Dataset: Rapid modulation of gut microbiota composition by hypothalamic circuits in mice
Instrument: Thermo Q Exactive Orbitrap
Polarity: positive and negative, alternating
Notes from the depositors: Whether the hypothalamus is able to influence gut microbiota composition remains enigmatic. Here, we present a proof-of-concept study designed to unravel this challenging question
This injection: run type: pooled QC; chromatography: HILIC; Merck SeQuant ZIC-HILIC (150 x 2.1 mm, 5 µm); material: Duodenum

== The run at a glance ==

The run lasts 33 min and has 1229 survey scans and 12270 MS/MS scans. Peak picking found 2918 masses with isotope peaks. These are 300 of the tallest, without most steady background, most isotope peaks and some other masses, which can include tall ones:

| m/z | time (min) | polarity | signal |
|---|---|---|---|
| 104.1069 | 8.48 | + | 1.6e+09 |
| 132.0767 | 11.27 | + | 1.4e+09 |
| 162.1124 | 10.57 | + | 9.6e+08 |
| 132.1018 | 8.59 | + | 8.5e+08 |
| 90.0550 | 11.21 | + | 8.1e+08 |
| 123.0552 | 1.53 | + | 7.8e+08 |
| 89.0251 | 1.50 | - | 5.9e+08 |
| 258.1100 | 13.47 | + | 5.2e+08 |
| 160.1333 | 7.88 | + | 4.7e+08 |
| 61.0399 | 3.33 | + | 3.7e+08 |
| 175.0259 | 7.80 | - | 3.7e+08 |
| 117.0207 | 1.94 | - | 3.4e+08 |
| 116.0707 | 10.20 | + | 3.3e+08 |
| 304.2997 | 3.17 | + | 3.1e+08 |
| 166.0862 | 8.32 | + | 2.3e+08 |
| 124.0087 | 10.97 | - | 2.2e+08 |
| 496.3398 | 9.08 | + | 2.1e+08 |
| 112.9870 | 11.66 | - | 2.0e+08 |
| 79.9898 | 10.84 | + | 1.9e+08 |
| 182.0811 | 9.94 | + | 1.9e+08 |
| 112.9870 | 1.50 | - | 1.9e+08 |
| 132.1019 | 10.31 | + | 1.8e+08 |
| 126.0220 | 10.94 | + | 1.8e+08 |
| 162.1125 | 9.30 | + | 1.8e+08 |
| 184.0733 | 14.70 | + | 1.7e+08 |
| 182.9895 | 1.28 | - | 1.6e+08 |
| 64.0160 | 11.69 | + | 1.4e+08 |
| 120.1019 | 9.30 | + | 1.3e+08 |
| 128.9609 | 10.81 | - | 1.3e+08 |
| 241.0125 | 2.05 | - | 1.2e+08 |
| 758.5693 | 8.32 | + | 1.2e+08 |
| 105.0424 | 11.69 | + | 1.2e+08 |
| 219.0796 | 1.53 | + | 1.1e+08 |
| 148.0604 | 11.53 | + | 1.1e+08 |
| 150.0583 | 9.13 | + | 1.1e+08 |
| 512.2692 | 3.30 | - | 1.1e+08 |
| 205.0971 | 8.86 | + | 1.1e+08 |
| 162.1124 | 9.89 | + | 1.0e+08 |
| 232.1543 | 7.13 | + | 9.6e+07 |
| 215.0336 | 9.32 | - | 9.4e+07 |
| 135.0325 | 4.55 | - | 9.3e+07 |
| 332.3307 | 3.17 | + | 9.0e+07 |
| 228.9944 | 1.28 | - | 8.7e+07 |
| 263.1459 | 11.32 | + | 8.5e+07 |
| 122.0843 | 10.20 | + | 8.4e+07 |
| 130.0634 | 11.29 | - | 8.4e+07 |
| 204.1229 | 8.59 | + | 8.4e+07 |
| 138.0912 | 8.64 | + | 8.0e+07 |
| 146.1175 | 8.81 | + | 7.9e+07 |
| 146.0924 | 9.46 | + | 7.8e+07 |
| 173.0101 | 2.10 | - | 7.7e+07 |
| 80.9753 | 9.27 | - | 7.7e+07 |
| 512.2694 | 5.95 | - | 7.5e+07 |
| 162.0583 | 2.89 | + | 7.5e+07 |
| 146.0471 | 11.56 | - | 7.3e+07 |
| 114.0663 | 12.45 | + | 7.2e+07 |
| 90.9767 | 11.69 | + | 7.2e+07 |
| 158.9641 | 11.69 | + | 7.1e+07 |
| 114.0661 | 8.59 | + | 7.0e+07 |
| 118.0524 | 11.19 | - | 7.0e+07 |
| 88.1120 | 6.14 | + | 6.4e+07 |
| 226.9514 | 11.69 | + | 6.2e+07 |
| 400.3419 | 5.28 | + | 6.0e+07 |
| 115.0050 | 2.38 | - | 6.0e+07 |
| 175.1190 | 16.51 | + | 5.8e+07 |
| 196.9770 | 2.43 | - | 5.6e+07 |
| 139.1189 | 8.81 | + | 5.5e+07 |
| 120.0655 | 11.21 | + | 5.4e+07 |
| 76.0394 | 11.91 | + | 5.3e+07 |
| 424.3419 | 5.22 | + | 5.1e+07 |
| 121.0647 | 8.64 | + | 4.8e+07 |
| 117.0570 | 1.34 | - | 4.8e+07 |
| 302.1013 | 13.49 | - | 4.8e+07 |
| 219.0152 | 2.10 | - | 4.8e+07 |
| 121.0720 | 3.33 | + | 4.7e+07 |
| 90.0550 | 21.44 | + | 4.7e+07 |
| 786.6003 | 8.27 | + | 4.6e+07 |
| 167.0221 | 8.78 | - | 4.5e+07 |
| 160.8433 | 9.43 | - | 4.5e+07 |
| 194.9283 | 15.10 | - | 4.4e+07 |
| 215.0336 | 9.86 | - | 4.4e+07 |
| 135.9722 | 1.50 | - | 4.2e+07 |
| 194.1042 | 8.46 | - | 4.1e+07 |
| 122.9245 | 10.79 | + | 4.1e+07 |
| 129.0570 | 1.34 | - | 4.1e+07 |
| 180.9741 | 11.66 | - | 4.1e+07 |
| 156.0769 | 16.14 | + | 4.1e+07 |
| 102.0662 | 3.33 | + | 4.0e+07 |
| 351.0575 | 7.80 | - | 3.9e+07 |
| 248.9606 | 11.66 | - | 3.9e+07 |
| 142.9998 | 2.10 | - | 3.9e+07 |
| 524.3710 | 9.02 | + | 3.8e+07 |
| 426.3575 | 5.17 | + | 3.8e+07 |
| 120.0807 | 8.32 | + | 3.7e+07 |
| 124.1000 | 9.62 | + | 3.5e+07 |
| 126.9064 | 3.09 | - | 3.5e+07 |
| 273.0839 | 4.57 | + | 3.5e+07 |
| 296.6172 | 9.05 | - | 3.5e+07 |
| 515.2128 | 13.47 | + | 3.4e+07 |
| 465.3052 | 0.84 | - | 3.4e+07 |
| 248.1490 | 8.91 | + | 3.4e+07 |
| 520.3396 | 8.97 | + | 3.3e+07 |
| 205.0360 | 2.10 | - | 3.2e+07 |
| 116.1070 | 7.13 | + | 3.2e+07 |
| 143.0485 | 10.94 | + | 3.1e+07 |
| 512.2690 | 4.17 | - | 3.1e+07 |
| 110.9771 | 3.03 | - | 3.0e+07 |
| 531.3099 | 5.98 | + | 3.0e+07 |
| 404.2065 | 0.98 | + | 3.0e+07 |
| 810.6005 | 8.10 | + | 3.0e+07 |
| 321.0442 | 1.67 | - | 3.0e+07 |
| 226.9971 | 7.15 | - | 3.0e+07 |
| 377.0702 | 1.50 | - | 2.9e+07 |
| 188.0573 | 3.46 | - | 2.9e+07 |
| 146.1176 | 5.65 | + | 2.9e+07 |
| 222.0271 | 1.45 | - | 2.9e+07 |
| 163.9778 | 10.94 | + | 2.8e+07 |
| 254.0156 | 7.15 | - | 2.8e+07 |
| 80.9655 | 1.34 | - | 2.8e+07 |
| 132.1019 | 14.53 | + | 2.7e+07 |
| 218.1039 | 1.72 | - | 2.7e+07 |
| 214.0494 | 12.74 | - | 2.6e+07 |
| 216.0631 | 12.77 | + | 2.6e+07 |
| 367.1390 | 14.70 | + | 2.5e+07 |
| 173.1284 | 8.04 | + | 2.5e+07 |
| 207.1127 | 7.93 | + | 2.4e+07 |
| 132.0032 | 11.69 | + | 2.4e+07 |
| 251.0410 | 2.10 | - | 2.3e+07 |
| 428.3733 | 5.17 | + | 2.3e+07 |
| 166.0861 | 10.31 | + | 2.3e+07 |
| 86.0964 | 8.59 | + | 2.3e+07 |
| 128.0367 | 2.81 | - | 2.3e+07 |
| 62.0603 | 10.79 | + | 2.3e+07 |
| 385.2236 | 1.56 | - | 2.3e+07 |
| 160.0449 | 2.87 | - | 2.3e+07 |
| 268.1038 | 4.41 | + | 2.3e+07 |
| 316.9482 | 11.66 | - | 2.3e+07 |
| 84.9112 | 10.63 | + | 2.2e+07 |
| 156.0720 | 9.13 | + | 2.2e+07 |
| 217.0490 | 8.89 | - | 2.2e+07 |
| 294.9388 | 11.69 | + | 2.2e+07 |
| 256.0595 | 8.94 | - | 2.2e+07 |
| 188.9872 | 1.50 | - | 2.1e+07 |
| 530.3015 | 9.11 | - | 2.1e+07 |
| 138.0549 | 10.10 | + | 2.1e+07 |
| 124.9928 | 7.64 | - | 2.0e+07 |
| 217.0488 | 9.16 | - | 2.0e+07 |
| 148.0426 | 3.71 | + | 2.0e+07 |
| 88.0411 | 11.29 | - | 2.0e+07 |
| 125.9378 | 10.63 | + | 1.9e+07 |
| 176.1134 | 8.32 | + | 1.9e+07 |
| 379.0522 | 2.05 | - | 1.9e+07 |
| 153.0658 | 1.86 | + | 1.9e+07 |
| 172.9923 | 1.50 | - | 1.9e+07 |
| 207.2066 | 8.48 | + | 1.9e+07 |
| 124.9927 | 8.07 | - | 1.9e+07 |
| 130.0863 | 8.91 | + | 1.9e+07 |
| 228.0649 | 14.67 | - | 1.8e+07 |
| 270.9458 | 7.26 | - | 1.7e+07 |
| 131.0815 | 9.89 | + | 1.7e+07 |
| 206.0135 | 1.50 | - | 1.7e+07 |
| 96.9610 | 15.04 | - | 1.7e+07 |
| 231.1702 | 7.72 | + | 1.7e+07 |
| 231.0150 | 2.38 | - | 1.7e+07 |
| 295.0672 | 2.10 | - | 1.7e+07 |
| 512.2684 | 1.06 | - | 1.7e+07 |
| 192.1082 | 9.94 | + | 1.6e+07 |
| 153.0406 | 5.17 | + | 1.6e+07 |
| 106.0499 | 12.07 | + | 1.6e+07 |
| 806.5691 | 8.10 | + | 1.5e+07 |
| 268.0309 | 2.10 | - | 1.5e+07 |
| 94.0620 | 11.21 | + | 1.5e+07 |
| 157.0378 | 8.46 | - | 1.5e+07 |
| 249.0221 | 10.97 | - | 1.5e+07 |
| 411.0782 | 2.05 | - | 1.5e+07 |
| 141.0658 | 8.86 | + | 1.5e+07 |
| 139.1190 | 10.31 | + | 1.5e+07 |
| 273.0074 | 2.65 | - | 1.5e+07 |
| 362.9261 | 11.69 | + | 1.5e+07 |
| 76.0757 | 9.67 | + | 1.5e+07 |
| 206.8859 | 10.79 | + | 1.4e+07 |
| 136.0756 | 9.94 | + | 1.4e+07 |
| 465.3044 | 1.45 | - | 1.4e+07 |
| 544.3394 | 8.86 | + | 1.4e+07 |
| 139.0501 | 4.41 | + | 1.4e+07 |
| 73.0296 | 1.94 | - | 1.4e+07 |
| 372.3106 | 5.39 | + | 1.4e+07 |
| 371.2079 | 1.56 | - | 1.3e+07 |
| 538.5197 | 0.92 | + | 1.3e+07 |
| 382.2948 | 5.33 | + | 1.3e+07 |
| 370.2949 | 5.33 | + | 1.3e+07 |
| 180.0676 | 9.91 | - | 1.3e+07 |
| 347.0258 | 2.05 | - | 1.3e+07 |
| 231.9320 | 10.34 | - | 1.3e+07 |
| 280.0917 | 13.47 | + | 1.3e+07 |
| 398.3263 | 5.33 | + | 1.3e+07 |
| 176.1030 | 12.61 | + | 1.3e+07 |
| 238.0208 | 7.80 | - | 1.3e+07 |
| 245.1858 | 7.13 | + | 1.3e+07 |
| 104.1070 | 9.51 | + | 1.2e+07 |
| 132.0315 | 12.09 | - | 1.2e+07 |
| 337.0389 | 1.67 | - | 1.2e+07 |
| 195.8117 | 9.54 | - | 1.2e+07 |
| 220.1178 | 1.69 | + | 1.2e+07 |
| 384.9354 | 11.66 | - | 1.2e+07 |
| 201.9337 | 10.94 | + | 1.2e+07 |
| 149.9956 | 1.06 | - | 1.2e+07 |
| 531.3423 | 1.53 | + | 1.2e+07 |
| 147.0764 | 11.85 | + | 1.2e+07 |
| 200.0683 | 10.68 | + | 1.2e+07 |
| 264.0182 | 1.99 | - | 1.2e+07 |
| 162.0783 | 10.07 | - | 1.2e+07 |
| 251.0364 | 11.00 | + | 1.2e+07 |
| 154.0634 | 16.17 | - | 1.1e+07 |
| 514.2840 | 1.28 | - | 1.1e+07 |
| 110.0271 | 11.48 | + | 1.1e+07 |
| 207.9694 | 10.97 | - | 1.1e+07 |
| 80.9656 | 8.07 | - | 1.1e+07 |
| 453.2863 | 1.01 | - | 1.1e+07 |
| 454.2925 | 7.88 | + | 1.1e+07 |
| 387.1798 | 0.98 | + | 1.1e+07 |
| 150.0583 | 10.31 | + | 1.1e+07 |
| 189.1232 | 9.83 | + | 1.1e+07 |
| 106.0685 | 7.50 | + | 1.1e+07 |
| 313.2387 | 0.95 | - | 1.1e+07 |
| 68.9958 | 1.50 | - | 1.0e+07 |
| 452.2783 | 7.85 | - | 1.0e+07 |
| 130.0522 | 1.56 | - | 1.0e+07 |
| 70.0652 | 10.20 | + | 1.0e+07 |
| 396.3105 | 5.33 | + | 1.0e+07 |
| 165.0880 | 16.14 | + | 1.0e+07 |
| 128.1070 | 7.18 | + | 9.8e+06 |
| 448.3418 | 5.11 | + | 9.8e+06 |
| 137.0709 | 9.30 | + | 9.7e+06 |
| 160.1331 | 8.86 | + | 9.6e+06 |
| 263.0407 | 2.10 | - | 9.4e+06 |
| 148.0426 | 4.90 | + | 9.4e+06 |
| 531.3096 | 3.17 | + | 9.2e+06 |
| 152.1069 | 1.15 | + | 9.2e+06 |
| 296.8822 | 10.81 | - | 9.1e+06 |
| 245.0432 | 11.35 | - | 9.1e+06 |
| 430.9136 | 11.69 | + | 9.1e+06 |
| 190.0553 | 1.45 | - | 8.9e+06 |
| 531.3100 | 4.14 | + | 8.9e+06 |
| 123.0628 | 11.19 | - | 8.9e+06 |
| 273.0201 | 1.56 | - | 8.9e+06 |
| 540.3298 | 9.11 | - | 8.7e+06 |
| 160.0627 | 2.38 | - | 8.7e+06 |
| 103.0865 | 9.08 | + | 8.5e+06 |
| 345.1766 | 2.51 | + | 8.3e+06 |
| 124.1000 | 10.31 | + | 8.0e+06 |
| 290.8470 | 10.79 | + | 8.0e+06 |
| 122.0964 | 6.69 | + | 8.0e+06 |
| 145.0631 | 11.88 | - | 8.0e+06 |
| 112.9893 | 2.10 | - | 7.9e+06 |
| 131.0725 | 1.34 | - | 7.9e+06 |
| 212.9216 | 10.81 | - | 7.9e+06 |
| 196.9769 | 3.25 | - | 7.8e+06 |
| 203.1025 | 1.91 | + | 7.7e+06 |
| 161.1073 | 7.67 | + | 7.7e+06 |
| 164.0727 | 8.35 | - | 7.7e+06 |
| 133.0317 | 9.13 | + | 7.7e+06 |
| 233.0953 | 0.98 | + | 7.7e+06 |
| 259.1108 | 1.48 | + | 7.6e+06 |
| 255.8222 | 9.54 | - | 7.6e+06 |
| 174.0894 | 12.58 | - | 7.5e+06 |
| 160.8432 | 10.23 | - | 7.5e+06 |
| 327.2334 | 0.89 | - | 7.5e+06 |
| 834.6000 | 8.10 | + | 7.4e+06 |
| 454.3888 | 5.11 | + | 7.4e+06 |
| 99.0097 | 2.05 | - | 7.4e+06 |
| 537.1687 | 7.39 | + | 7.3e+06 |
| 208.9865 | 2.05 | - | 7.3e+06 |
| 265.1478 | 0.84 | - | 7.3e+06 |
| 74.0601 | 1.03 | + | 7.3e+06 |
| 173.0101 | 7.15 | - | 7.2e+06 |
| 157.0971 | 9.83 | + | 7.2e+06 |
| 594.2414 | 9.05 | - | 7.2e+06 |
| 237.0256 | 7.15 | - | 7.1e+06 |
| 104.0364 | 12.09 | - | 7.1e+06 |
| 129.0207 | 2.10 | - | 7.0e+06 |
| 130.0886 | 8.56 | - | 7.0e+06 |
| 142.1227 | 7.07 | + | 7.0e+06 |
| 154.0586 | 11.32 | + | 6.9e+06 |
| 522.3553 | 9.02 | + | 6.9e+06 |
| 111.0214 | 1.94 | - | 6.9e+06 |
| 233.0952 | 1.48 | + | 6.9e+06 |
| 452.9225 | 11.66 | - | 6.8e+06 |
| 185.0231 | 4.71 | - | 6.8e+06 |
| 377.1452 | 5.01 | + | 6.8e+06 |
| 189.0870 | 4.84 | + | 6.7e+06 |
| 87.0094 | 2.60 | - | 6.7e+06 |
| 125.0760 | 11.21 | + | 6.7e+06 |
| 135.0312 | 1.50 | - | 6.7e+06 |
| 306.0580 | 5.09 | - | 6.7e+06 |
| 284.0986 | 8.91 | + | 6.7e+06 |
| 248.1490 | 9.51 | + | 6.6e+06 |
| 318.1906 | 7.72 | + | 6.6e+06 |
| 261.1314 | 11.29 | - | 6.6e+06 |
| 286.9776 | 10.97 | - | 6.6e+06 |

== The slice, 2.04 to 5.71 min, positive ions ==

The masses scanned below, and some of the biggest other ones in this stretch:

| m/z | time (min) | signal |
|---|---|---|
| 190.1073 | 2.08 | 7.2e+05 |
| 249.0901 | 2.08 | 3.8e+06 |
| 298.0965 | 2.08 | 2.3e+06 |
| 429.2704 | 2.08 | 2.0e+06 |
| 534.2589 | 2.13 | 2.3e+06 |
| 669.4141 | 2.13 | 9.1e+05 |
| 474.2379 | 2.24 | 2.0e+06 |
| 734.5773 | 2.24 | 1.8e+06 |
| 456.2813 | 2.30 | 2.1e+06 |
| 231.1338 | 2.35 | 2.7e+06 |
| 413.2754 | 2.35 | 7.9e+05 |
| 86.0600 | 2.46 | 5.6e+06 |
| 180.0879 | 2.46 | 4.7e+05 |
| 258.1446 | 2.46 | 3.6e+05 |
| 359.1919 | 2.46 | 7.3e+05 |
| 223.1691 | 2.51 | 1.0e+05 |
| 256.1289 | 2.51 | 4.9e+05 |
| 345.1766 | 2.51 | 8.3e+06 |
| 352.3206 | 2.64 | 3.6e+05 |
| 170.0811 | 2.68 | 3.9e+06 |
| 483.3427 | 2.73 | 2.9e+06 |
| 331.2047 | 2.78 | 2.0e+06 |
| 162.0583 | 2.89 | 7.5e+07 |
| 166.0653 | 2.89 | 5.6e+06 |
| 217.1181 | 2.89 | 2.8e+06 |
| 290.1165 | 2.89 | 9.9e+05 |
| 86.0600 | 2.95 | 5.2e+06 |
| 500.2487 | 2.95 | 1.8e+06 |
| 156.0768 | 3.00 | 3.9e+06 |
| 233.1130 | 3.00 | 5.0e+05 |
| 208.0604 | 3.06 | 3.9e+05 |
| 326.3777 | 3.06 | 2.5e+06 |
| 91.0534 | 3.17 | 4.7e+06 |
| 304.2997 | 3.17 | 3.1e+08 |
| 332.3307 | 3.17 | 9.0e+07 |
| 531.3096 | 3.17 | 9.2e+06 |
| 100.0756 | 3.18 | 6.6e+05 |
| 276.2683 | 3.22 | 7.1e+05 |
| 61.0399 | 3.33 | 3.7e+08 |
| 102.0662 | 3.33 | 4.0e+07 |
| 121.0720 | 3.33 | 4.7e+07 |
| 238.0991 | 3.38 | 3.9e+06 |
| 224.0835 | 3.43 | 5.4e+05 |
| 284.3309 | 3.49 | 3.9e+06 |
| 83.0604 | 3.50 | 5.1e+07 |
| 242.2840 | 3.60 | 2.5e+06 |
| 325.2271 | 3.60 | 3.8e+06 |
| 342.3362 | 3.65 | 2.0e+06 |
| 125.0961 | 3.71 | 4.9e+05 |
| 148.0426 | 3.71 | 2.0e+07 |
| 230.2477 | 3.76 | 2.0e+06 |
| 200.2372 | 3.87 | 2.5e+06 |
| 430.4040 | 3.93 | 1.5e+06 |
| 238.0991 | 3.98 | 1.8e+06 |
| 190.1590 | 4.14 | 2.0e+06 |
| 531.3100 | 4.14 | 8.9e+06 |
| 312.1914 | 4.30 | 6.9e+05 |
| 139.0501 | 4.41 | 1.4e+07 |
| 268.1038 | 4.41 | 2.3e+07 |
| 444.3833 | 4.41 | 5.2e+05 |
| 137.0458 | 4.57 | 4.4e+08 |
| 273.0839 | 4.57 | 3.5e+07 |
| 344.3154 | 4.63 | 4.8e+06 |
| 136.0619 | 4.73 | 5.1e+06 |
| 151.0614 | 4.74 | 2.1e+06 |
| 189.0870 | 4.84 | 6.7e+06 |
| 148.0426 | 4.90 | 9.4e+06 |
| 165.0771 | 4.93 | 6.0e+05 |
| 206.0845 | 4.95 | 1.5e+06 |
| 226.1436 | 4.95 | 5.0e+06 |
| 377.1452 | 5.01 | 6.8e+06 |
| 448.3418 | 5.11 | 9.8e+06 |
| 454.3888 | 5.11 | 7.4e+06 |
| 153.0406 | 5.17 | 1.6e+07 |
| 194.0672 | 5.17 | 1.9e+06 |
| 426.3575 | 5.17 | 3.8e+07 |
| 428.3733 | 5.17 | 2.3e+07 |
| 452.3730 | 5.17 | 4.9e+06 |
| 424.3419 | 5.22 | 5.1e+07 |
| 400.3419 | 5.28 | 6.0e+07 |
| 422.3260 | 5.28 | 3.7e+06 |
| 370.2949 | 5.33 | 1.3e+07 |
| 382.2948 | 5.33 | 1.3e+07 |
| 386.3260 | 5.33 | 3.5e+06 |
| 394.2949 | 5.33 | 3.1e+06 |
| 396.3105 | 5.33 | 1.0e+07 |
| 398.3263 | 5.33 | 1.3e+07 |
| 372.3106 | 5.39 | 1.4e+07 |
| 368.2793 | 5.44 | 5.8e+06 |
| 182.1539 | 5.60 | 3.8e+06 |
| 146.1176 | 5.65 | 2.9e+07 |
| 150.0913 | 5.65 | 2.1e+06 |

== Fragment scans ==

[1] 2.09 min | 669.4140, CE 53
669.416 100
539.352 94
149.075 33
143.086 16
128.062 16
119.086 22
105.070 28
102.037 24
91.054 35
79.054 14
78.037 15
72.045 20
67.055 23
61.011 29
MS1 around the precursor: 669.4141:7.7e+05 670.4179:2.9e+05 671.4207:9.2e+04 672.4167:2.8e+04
C35H61N2O8S+; most likely C35H60N2O8S as [M+H]+. No structure assigned.
Peak assignments: 61.011: C2H5S+; 67.055: C5H7+; 72.045: C3H6NO+; 78.037: C2H8NS+; 79.054: C6H7+; 91.054: C7H7+; 102.037: C4H8NS+; 105.070: C8H9+; 119.086: C9H11+; 128.062: C10H8+•; 143.086: C11H11+; 149.075: C5H13N2OS+; 539.352: C29H51N2O5S+ loss of C6H10O3; 669.416: C35H61N2O8S+ precursor
Possible structures for C35H60N2O8S [M+H]+ (probability): CC(CCC(=O)SCCNC(=O)CCNC(=O)C(O)C(C)(C)CO)C1CCC2C3C(O)CC4CC(O)CCC4(C)C3CC(O)C12C (in silico) (0.17); not listed (0.83)

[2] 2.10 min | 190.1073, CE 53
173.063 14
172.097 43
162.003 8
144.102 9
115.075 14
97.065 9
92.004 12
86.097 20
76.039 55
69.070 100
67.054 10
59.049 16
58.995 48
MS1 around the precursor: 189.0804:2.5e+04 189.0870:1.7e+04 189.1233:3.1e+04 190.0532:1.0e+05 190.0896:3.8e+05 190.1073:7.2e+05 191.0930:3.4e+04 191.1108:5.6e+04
Ion formula C8H16NO4+; adduct and structure open. Class: Carboxylic acids and derivatives.
Peak assignments: 59.049: C3H7O+ loss of C5H9NO3; 67.054: C5H7+ loss of C3H9NO4; 69.070: C5H9+ loss of C3H7NO4; 76.039: C2H6NO2+ loss of C6H10O2; 86.097: C5H12N+ loss of C3H4O4; 97.065: C6H9O+ loss of C2H7NO3; 115.075: C6H11O2+ loss of C2H5NO2; 144.102: C7H14NO2+ loss of CH2O2; 172.097: C8H14NO3+ loss of H2O

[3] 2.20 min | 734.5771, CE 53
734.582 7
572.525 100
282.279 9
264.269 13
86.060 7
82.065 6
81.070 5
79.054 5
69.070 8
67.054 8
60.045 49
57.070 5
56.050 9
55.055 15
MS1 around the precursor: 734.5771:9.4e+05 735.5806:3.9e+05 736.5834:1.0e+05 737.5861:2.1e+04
Ion formula C40H80NO10+; adduct and structure open.
Peak assignments: 55.055: C4H7+; 56.050: C3H6N+; 57.070: C4H9+; 60.045: C2H6NO+; 67.054: C5H7+; 69.070: C5H9+; 79.054: C6H7+; 81.070: C6H9+; 82.065: C5H8N+; 86.060: C4H8NO+; 264.269: C18H34N+; 282.279: C18H36NO+; 572.525: C34H70NO5+ loss of C6H10O5; 734.582: C40H80NO10+ precursor

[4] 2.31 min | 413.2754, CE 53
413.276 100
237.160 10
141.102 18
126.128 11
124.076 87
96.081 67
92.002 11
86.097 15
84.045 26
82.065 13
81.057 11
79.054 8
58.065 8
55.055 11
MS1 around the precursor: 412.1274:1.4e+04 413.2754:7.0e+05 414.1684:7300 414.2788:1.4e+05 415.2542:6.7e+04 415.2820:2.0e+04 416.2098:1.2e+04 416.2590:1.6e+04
Best formula C20H36N4O5 as [M+H]+; not identified further.
Peak assignments: 55.055: C4H7+; 58.065: C3H8N+; 79.054: C6H7+; 82.065: C5H8N+; 84.045: C4H6NO+; 86.097: C5H12N+; 96.081: C6H10N+; 124.076: C7H10NO+; 126.128: C8H16N+; 141.102: C7H13N2O+; 237.160: C13H21N2O2+ loss of C7H16N2O3; 413.276: C20H37N4O5+ precursor

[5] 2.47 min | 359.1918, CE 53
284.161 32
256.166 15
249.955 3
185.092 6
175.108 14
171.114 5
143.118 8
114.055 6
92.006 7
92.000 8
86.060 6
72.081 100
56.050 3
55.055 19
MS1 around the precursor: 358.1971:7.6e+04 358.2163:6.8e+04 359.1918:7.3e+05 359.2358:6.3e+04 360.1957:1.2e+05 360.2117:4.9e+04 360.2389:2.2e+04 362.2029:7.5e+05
C15H27N4O6+; most likely C15H26N4O6 as [M+H]+. No structure assigned. Class: Polypeptides.
Peak assignments: 55.055: C4H7+; 72.081: C4H10N+; 86.060: C4H8NO+; 114.055: C5H8NO2+; 143.118: C7H15N2O+; 171.114: C8H15N2O2+ loss of C7H12N2O4; 175.108: C7H15N2O3+ loss of C8H12N2O3; 185.092: C8H13N2O3+ loss of C7H14N2O3; 256.166: C12H22N3O3+ loss of C3H5NO3; 284.161: C13H22N3O4+ loss of C2H5NO2
Possible structures for C15H26N4O6 [M+H]+ (probability): CC(=O)NC(C)C(=O)NC(C)C(=O)NC(C(=O)NCC(=O)O)C(C)C (in silico) (0.20); not listed (0.80)

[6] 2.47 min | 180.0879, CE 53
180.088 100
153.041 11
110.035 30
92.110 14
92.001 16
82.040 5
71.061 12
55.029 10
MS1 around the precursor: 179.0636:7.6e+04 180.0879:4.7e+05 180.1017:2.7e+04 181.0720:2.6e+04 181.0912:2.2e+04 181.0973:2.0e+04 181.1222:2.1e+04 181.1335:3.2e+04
C7H10N5O+; most likely C7H9N5O as [M+H]+. No structure assigned. Class: Imidazopyrimidines.
Peak assignments: 55.029: C2H3N2+ loss of C5H7N3O; 71.061: C3H7N2+ loss of C4H3N3O; 82.040: C3H4N3+ loss of C4H6N2O; 92.001: C4N2O+•; 110.035: C4H4N3O+ loss of C3H6N2; 180.088: C7H10N5O+ precursor
Possible structures for C7H9N5O [M+H]+ (probability): CN(C)c1nc2nc[nH]c2c(=O)[nH]1 (0.46); not listed (0.54)

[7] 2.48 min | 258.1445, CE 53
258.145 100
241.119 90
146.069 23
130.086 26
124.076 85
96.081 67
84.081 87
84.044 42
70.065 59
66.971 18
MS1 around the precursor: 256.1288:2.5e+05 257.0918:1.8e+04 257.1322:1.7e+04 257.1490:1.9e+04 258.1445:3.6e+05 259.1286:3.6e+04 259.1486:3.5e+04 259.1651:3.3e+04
Best ion formula, uncertain: C11H20N3O4+. Class: Carboxylic acids and derivatives.
Peak assignments: 70.065: C4H8N+ loss of C7H12N2O4; 84.044: C4H6NO+ loss of C7H14N2O3; 84.081: C5H10N+ loss of C6H10N2O4; 96.081: C6H10N+ loss of C5H10N2O4; 124.076: C7H10NO+ loss of C4H10N2O3; 130.086: C6H12NO2+ loss of C5H8N2O2; 241.119: C11H17N2O4+ loss of NH3; 258.145: C11H20N3O4+ precursor

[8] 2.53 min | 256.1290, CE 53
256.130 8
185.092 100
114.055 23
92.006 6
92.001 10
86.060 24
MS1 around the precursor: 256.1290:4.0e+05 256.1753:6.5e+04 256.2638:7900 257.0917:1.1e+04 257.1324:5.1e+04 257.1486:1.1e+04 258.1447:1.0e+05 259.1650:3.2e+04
Best ion formula, uncertain: C11H18N3O4+. May be an in-source fragment.
Peak assignments: 86.060: C4H8NO+ loss of C7H10N2O3; 92.001: C4N2O+•; 114.055: C5H8NO2+ loss of C6H10N2O2; 185.092: C8H13N2O3+ loss of C3H5NO; 256.130: C11H18N3O4+ precursor

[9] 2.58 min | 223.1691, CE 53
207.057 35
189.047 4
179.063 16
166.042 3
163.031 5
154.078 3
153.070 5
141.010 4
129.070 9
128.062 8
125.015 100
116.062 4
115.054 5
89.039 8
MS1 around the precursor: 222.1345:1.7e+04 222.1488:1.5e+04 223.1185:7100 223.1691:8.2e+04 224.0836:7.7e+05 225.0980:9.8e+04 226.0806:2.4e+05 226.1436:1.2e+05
Not annotated.

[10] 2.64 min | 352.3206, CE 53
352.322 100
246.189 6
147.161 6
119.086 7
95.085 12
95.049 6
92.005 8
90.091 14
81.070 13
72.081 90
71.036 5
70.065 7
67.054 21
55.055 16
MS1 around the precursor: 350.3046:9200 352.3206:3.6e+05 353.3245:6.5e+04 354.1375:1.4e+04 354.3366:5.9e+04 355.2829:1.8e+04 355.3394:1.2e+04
Ion formula C22H42NO2+; adduct and structure open. Class: Fatty Acyls. May be an in-source fragment.
Peak assignments: 55.055: C4H7+; 67.054: C5H7+; 70.065: C4H8N+; 72.081: C4H10N+; 81.070: C6H9+; 90.091: C4H12NO+; 95.049: C6H7O+; 95.085: C7H11+; 119.086: C9H11+; 352.322: C22H42NO2+ precursor

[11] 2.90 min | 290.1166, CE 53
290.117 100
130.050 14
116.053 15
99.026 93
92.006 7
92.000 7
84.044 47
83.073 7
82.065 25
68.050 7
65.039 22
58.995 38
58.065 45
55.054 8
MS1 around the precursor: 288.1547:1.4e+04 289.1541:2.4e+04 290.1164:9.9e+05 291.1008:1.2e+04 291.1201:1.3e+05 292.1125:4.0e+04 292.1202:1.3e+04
Formula C11H19N3O4S ([M+H]+), rings plus double bonds: 4. No structure assigned.
Peak assignments: 55.054: C4H7+; 58.065: C3H8N+; 58.995: C2H3S+; 65.039: C5H5+; 68.050: C4H6N+; 82.065: C5H8N+; 84.044: C4H6NO+; 99.026: C5H7S+ loss of C6H13N3O4; 116.053: C5H10NS+ loss of C6H10N2O4; 130.050: C5H8NO3+ loss of C6H12N2OS; 290.117: C11H20N3O4S+ precursor

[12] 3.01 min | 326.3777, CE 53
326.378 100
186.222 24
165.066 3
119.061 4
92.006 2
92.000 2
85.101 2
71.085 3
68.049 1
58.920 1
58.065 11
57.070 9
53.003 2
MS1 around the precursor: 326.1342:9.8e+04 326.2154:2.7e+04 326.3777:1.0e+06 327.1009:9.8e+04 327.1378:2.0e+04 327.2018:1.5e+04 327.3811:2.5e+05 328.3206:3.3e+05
Didecyl-dimethylammonium, CCCCCCCCCC[N+](C)(C)CCCCCCCCCC or a close isomer (C22H48N, [M]+). Class: Organonitrogen compounds.
Peak assignments: 57.070: C4H9+; 58.065: C3H8N+; 71.085: C5H11+; 85.101: C6H13+; 186.222: C12H28N+ loss of C10H20; 326.378: C22H48N+ precursor

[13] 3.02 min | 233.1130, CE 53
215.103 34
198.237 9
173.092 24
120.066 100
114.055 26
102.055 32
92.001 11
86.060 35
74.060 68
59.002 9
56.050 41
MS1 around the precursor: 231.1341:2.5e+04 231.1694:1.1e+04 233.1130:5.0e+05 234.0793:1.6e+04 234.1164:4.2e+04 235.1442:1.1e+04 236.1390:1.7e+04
C9H17N2O5+; most likely C9H16N2O5 as [M+H]+. No structure assigned. Class: Carboxylic acids and derivatives.
Peak assignments: 56.050: C3H6N+ loss of C6H11NO5; 74.060: C3H8NO+ loss of C6H9NO4; 86.060: C4H8NO+ loss of C5H9NO4; 92.001: C4N2O+•; 102.055: C4H8NO2+ loss of C5H9NO3; 114.055: C5H8NO2+ loss of C4H9NO3; 120.066: C4H10NO3+ loss of C5H7NO2; 173.092: C7H13N2O3+ loss of C2H4O2; 215.103: C9H15N2O4+ loss of H2O
Possible structures for C9H16N2O5 [M+H]+ (probability): 2-[[(2S)-2-acetamidopropanoyl]amino]-3-hydroxybutanoic acid, CC(=O)NC(C)C(=O)NC(C(=O)O)C(C)O (in silico) (0.14); 2-(2-acetamidopropanoylamino)-4-hydroxybutanoic acid, CC(=O)NC(C)C(=O)NC(CCO)C(=O)O (0.06); not listed (0.80)

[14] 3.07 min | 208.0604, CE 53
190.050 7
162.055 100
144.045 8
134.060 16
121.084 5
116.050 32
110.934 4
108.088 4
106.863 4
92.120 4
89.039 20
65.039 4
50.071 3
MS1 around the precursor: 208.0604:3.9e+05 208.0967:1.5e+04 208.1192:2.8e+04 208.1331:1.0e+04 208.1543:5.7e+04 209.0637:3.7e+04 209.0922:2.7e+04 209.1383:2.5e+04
C10H10NO4+; most likely C10H9NO4 as [M+H]+. No structure assigned. Class: Indoles and derivatives.
Peak assignments: 65.039: C5H5+ loss of C5H5NO4; 89.039: C7H5+ loss of C3H5NO4; 116.050: C8H6N+ loss of C2H4O4; 134.060: C8H8NO+ loss of C2H2O3; 144.045: C9H6NO+ loss of CH2O2 + H2O; 162.055: C9H8NO2+ loss of CH2O2; 190.050: C10H8NO3+ loss of H2O
Possible structures for C10H9NO4 [M+H]+ (probability): 2-(7-hydroxy-2-oxo-1,3-dihydroindol-3-yl)acetic acid, O=C(O)CC1C(=O)Nc2c(O)cccc21 (0.14); 2-(6-hydroxy-2-oxo-1,3-dihydroindol-3-yl)acetic acid, O=C(O)CC1C(=O)Nc2cc(O)ccc21 (0.05); 2-(5-hydroxy-2-oxo-1,3-dihydroindol-3-yl)acetic acid, O=C(O)CC1C(=O)Nc2ccc(O)cc21 (in silico) (0.03); not listed (0.78)

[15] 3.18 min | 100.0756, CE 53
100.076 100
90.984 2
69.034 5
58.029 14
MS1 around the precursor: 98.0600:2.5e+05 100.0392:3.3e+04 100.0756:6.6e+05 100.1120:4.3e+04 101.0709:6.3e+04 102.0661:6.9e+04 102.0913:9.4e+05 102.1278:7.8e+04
Ion formula C5H10NO+; adduct and structure open.
Peak assignments: 58.029: C2H4NO+ loss of C3H6; 69.034: C4H5O+ loss of CH5N; 100.076: C5H10NO+ precursor

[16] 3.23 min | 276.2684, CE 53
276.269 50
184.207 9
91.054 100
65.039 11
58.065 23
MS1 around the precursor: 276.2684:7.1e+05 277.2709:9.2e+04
Ion formula C19H34N+; adduct and structure open. Class: Benzene and substituted derivatives.
Peak assignments: 58.065: C3H8N+; 65.039: C5H5+; 91.054: C7H7+ loss of C12H27N; 184.207: C12H26N+ loss of C7H8; 276.269: C19H34N+ precursor

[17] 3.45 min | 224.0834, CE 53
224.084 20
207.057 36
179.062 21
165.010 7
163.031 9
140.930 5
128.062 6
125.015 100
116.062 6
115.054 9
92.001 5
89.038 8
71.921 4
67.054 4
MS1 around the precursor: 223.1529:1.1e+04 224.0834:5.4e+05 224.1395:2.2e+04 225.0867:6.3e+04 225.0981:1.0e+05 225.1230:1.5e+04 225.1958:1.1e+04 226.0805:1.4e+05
Ion formula C12H15ClNO+; adduct and structure open. Class: Benzene and substituted derivatives.
Peak assignments: 67.054: C5H7+ loss of C7H8ClNO; 89.038: C7H5+ loss of C5H10ClNO; 115.054: C9H7+ loss of C3H8ClNO; 125.015: C7H6Cl+ loss of C5H9NO; 163.031: C10H8Cl+ loss of C2H7NO; 165.010: C9H6ClO+ loss of C3H9N; 179.062: C11H12Cl+ loss of CH3NO; 207.057: C12H12ClO+ loss of NH3; 224.084: C12H15ClNO+ precursor

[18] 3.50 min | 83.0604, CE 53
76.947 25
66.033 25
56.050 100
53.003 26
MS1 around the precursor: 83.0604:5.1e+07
Ion formula C4H7N2+; adduct and structure open. May be an in-source fragment.
Peak assignments: 56.050: C3H6N+ loss of HCN; 66.033: C4H4N+ loss of NH3

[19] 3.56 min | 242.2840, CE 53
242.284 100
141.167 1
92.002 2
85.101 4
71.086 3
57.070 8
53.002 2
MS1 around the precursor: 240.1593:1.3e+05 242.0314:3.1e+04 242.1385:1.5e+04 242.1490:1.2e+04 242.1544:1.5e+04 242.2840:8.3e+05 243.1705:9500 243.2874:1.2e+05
Ion formula C16H36N+; adduct and structure open. Class: Organonitrogen compounds.
Peak assignments: 57.070: C4H9+ loss of C12H27N; 71.086: C5H11+ loss of C11H25N; 85.101: C6H13+ loss of C10H23N; 242.284: C16H36N+ precursor

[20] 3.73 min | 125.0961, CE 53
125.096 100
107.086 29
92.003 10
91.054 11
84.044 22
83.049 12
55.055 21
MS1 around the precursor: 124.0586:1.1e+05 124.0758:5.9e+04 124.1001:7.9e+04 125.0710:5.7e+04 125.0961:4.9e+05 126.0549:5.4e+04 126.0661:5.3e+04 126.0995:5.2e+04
C8H13O+; most likely C8H12O as [M+H]+. No structure assigned. Class: Organooxygen compounds.
Peak assignments: 55.055: C4H7+ loss of C4H6O; 83.049: C5H7O+ loss of C3H6; 91.054: C7H7+; 107.086: C8H11+ loss of H2O; 125.096: C8H13O+ precursor
Possible structures for C8H12O [M+H]+ (probability): 6-Methyl-3,5-heptadien-2-one, CC(=O)C=CC=C(C)C (0.06); 3,6-dimethylcyclohex-2-en-1-one, CC1=CC(=O)C(C)CC1 (0.05); 2,4-Octadienal, CCCC=CC=CC=O (0.05); 2-methylhepta-2,5-dien-4-one, CC=CC(=O)C=C(C)C (0.04); 4-methylhepta-3,5-dien-2-one, CC=CC(C)=CC(C)=O (0.04); not listed (0.76)

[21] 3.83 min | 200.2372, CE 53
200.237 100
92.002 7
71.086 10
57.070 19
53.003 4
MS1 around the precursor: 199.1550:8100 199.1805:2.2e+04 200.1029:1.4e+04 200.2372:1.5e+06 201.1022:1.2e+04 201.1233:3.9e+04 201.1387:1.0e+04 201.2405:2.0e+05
Ion formula C13H30N+; adduct and structure open. Class: Organonitrogen compounds.
Peak assignments: 57.070: C4H9+ loss of C9H21N; 71.086: C5H11+ loss of C8H19N; 200.237: C13H30N+ precursor

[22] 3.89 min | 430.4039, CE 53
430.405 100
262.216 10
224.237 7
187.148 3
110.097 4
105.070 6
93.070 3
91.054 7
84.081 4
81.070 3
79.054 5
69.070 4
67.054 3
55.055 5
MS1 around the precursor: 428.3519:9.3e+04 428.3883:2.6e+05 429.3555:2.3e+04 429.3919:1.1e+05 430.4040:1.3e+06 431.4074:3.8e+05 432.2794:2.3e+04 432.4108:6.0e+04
C29H52NO+ fits the precursor's mass; [M+H]+ of C29H51NO. Structure not assigned.
Peak assignments: 55.055: C4H7+; 67.054: C5H7+; 69.070: C5H9+; 79.054: C6H7+; 81.070: C6H9+; 84.081: C5H10N+; 91.054: C7H7+; 93.070: C7H9+; 105.070: C8H9+; 110.097: C7H12N+; 187.148: C14H19+; 224.237: C15H30N+; 262.216: C17H28NO+ loss of C12H24; 430.405: C29H52NO+ precursor

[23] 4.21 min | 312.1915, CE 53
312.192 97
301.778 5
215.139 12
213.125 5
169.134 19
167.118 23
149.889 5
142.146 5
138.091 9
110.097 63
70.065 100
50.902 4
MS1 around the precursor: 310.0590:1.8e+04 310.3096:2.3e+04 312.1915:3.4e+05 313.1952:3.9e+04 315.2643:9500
Best ion formula, uncertain: C15H26N3O4+.
Peak assignments: 70.065: C4H8N+; 110.097: C7H12N+; 138.091: C8H12NO+ loss of C7H14N2O3; 167.118: C9H15N2O+ loss of C6H11NO3; 169.134: C9H17N2O+ loss of C6H9NO3; 215.139: C10H19N2O3+ loss of C5H7NO; 312.192: C15H26N3O4+ precursor
Possible structures for C15H25N3O4 [M+H]+ (probability): Pro-Pro-Val, CC(C)C(NC(=O)C1CCCN1C(=O)C1CCCN1)C(=O)O (0.21); not listed (0.79)

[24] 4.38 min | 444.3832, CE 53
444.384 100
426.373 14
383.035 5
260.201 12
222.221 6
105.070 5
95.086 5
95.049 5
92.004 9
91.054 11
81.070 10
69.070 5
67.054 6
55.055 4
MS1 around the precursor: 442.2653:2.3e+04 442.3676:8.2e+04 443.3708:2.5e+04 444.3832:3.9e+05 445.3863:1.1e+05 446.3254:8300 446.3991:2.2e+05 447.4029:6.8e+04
Ion formula C29H50NO2+; adduct and structure open.
Peak assignments: 55.055: C4H7+; 67.054: C5H7+; 69.070: C5H9+; 81.070: C6H9+; 91.054: C7H7+; 95.049: C6H7O+; 95.086: C7H11+; 105.070: C8H9+; 222.221: C15H28N+; 260.201: C17H26NO+ loss of C12H24O; 426.373: C29H48NO+ loss of H2O; 444.384: C29H50NO2+ precursor

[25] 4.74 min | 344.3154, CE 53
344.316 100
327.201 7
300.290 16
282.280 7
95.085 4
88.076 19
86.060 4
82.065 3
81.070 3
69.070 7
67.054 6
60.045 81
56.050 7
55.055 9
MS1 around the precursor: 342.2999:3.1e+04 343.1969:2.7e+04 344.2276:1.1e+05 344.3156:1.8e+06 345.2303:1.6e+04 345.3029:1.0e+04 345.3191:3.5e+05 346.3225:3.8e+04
Ion formula C20H42NO3+; adduct and structure open.
Peak assignments: 55.055: C4H7+; 56.050: C3H6N+; 60.045: C2H6NO+; 67.054: C5H7+; 69.070: C5H9+; 81.070: C6H9+; 82.065: C5H8N+; 86.060: C4H8NO+; 88.076: C4H10NO+; 95.085: C7H11+; 282.280: C18H36NO+ loss of C2H6O2; 300.290: C18H38NO2+ loss of C2H4O; 344.316: C20H42NO3+ precursor
Possible structures for C20H41NO3 [M+H]+ (probability): 4-(hydroxymethyl)-2-methyl-6-tetradecyl-1,3-oxazinan-5-ol, CCCCCCCCCCCCCCC1OC(C)NC(CO)C1O (0.39); not listed (0.61)

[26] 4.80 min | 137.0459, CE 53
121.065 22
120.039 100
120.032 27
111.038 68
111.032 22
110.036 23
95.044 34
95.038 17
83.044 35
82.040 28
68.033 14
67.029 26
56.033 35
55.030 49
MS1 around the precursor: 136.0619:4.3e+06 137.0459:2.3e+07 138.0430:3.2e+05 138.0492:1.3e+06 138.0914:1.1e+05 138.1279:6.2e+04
C5H5N4O+; most likely C5H4N4O as [M+H]+. No structure assigned. Some main peaks are unassigned, so the spectrum may be mixed.

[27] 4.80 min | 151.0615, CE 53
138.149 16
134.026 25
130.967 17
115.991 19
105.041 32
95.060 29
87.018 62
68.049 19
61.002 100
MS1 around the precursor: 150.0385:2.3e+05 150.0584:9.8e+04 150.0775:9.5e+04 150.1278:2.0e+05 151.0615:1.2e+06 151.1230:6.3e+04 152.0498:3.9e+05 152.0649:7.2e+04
Ion formula C6H7N4O+; adduct and structure open. A better scan would help confirm this. Some main peaks are unassigned, so the spectrum may be mixed.

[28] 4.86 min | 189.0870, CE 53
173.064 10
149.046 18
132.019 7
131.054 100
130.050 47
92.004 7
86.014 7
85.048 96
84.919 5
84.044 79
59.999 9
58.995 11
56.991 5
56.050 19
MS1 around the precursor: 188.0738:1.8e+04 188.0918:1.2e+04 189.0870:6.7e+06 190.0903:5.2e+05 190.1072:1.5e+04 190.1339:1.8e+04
Ion formula C7H13N2O4+; adduct and structure open. Some main peaks are unassigned, so the spectrum may be mixed.

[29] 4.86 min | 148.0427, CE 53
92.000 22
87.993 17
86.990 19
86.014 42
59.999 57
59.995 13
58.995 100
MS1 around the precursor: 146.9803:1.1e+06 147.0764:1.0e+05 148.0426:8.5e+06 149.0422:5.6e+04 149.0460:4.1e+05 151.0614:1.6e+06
Best ion formula, uncertain: C5H10NO2S+.
Peak assignments: 58.995: C2H3S+ loss of C3H7NO2; 86.990: C3H3OS+ loss of C2H7NO

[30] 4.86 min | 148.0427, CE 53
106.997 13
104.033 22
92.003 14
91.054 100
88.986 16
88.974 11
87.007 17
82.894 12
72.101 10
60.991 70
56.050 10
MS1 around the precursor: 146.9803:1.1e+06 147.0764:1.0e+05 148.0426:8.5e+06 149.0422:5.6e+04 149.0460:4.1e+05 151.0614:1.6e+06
Best ion formula, uncertain: C5H10NO2S+. A better scan would help confirm this. Some main peaks are unassigned, so the spectrum may be mixed.

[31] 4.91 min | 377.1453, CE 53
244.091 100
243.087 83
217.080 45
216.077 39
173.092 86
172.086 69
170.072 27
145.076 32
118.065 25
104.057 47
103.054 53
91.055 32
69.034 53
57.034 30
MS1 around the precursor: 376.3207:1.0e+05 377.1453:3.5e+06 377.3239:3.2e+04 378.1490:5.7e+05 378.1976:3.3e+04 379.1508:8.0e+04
Ion formula C17H21N4O6+; adduct and structure open. Class: Pteridines and derivatives.
Peak assignments: 57.034: C3H5O+; 69.034: C4H5O+; 91.055: C7H7+; 103.054: C8H7+; 118.065: C8H8N+; 145.076: C9H9N2+; 170.072: C10H8N3+; 172.086: C10H10N3+; 173.092: C7H13N2O3+; 216.077: C11H10N3O2+ loss of C6H11NO4

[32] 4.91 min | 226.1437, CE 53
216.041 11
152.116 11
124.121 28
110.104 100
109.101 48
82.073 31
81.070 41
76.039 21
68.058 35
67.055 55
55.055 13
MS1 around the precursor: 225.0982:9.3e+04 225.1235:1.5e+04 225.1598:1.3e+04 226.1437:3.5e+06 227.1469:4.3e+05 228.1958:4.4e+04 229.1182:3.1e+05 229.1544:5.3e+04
Best ion formula, uncertain: C12H20NO3+. Some main peaks are unassigned, so the spectrum may be mixed.

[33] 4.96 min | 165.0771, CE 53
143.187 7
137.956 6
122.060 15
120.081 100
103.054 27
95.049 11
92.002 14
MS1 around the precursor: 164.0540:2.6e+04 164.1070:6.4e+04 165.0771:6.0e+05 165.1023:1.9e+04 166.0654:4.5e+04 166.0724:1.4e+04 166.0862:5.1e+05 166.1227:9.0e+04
Ion formula C7H9N4O+; adduct and structure open. A better scan would help confirm this. Some main peaks are unassigned, so the spectrum may be mixed.

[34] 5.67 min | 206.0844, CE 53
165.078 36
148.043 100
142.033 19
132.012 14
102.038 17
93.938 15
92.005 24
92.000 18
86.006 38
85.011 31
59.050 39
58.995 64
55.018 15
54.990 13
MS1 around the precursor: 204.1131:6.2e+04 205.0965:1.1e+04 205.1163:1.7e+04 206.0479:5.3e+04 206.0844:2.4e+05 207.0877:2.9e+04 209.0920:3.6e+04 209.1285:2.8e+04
C8H16NO3S+; most likely C8H15NO3S as [M+H]+. No structure assigned. Class: Carboxylic acids and derivatives.
Peak assignments: 55.018: C3H3O+ loss of C5H13NO2S; 58.995: C2H3S+ loss of C6H13NO3; 59.050: C3H7O+ loss of C5H9NO2S; 85.011: C4H5S+ loss of C4H11NO3; 86.006: C3H4NS+ loss of C5H12O3; 102.038: C4H8NS+ loss of C4H8O3; 132.012: C4H6NO2S+ loss of C4H10O; 148.043: C5H10NO2S+ loss of C3H6O
Possible structures for C8H15NO3S [M+H]+ (probability): CC(=O)CC(C)NC(CS)C(=O)O (0.22); CC(O)C(C)C1NC(C(=O)O)CS1 (in silico) (0.06); not listed (0.72)

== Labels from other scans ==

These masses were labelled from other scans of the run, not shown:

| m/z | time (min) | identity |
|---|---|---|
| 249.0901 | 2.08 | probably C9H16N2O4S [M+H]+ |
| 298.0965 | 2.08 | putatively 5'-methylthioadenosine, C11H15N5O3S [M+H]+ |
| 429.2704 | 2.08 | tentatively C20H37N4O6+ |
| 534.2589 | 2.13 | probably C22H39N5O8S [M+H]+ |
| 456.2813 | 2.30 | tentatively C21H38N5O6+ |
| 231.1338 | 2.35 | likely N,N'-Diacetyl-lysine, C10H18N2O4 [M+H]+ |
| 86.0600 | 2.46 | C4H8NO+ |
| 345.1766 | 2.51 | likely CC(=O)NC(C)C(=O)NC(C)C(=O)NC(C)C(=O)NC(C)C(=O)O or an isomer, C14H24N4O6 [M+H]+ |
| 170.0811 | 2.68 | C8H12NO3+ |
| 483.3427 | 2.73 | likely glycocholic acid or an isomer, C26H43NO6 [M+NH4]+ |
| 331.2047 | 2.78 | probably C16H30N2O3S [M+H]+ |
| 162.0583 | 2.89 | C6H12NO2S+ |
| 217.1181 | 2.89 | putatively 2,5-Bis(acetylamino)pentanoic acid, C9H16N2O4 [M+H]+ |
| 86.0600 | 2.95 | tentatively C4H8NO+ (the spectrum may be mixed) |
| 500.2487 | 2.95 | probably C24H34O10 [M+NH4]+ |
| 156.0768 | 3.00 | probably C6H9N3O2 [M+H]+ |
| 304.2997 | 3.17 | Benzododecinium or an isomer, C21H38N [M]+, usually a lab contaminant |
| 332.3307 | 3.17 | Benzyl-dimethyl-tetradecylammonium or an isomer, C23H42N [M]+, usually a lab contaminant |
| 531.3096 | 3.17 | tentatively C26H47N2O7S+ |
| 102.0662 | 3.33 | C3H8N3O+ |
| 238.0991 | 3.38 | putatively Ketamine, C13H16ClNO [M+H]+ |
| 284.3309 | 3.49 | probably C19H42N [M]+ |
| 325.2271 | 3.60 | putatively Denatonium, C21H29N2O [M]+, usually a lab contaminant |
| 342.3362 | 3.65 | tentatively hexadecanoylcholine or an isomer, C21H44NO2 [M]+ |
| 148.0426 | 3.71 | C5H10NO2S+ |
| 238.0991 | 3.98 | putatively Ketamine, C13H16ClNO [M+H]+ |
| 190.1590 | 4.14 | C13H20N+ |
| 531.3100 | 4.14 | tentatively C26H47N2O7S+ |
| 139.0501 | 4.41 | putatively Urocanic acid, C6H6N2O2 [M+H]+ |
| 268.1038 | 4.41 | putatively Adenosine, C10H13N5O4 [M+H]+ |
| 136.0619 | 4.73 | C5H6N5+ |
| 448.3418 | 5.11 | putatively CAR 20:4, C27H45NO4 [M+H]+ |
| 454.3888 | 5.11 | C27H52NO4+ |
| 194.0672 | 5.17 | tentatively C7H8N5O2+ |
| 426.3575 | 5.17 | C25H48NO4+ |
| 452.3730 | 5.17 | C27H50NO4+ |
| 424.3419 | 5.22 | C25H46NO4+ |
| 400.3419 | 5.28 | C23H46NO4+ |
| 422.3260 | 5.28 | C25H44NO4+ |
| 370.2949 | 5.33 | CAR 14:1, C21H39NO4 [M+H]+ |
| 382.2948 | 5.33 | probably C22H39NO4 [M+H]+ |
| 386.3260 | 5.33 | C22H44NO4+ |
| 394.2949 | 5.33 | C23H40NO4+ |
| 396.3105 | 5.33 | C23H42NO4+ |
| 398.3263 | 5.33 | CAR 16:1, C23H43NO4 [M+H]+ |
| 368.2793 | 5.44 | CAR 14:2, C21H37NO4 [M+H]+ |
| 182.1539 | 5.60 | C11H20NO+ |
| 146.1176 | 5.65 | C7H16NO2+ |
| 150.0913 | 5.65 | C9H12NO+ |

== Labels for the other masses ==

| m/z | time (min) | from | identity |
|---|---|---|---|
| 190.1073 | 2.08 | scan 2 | C8H16NO4+ |
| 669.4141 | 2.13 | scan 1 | probably C35H60N2O8S [M+H]+ |
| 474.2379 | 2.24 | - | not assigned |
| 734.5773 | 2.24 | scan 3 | C40H80NO10+ |
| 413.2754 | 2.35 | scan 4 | probably C20H36N4O5 [M+H]+ |
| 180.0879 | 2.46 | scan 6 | probably C7H9N5O [M+H]+ |
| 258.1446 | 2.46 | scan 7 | tentatively C11H20N3O4+ |
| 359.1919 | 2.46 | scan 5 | probably C15H26N4O6 [M+H]+ |
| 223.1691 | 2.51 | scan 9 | not assigned |
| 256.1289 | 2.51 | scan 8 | tentatively C11H18N3O4+ |
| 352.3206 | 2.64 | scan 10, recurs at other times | C22H42NO2+ (perhaps background, or a peak's tail) |
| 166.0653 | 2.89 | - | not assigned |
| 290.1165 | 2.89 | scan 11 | probably C11H19N3O4S [M+H]+ |
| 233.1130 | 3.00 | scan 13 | probably C9H16N2O5 [M+H]+ |
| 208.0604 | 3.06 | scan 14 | probably C10H9NO4 [M+H]+ |
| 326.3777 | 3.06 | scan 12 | Didecyl-dimethylammonium or an isomer, C22H48N [M]+, usually a lab contaminant |
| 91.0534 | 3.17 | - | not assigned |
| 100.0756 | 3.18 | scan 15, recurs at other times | C5H10NO+ (perhaps background, or a peak's tail) |
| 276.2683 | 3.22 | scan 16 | C19H34N+ |
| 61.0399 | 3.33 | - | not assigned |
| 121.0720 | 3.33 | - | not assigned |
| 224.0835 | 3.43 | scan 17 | C12H15ClNO+ |
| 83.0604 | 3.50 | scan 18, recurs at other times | C4H7N2+ (perhaps background, or a peak's tail) |
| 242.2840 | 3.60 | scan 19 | C16H36N+ |
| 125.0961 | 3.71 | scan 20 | probably C8H12O [M+H]+ |
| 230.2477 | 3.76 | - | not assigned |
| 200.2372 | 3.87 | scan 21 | C13H30N+ |
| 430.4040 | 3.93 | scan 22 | probably C29H51NO [M+H]+ |
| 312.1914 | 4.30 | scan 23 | tentatively C15H26N3O4+ |
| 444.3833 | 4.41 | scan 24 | C29H50NO2+ |
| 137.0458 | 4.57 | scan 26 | probably C5H4N4O [M+H]+ (the spectrum may be mixed) |
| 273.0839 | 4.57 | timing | probably [2M+H]+ of the molecule that gives 137.0458 (C5H4N4O) |
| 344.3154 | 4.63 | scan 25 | C20H42NO3+ |
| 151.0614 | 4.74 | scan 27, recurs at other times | probably C6H7N4O+ (the spectrum may be mixed) (perhaps background, or a peak's tail) |
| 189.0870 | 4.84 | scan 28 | probably C7H13N2O4+ (the spectrum may be mixed) |
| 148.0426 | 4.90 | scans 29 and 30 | tentatively C5H10NO2S+ |
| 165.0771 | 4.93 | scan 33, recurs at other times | probably C7H9N4O+ (the spectrum may be mixed) (perhaps background, or a peak's tail) |
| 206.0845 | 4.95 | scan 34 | probably C8H15NO3S [M+H]+ |
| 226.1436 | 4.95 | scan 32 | tentatively C12H20NO3+ (the spectrum may be mixed) |
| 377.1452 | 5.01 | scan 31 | C17H21N4O6+ |
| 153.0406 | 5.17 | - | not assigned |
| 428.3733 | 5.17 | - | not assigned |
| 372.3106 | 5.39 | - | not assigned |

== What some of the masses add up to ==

- At 4.57 min, 2 masses probably come from one molecule, C5H4N4O: 137.0458 [M+H]+ and 273.0839 [2M+H]+.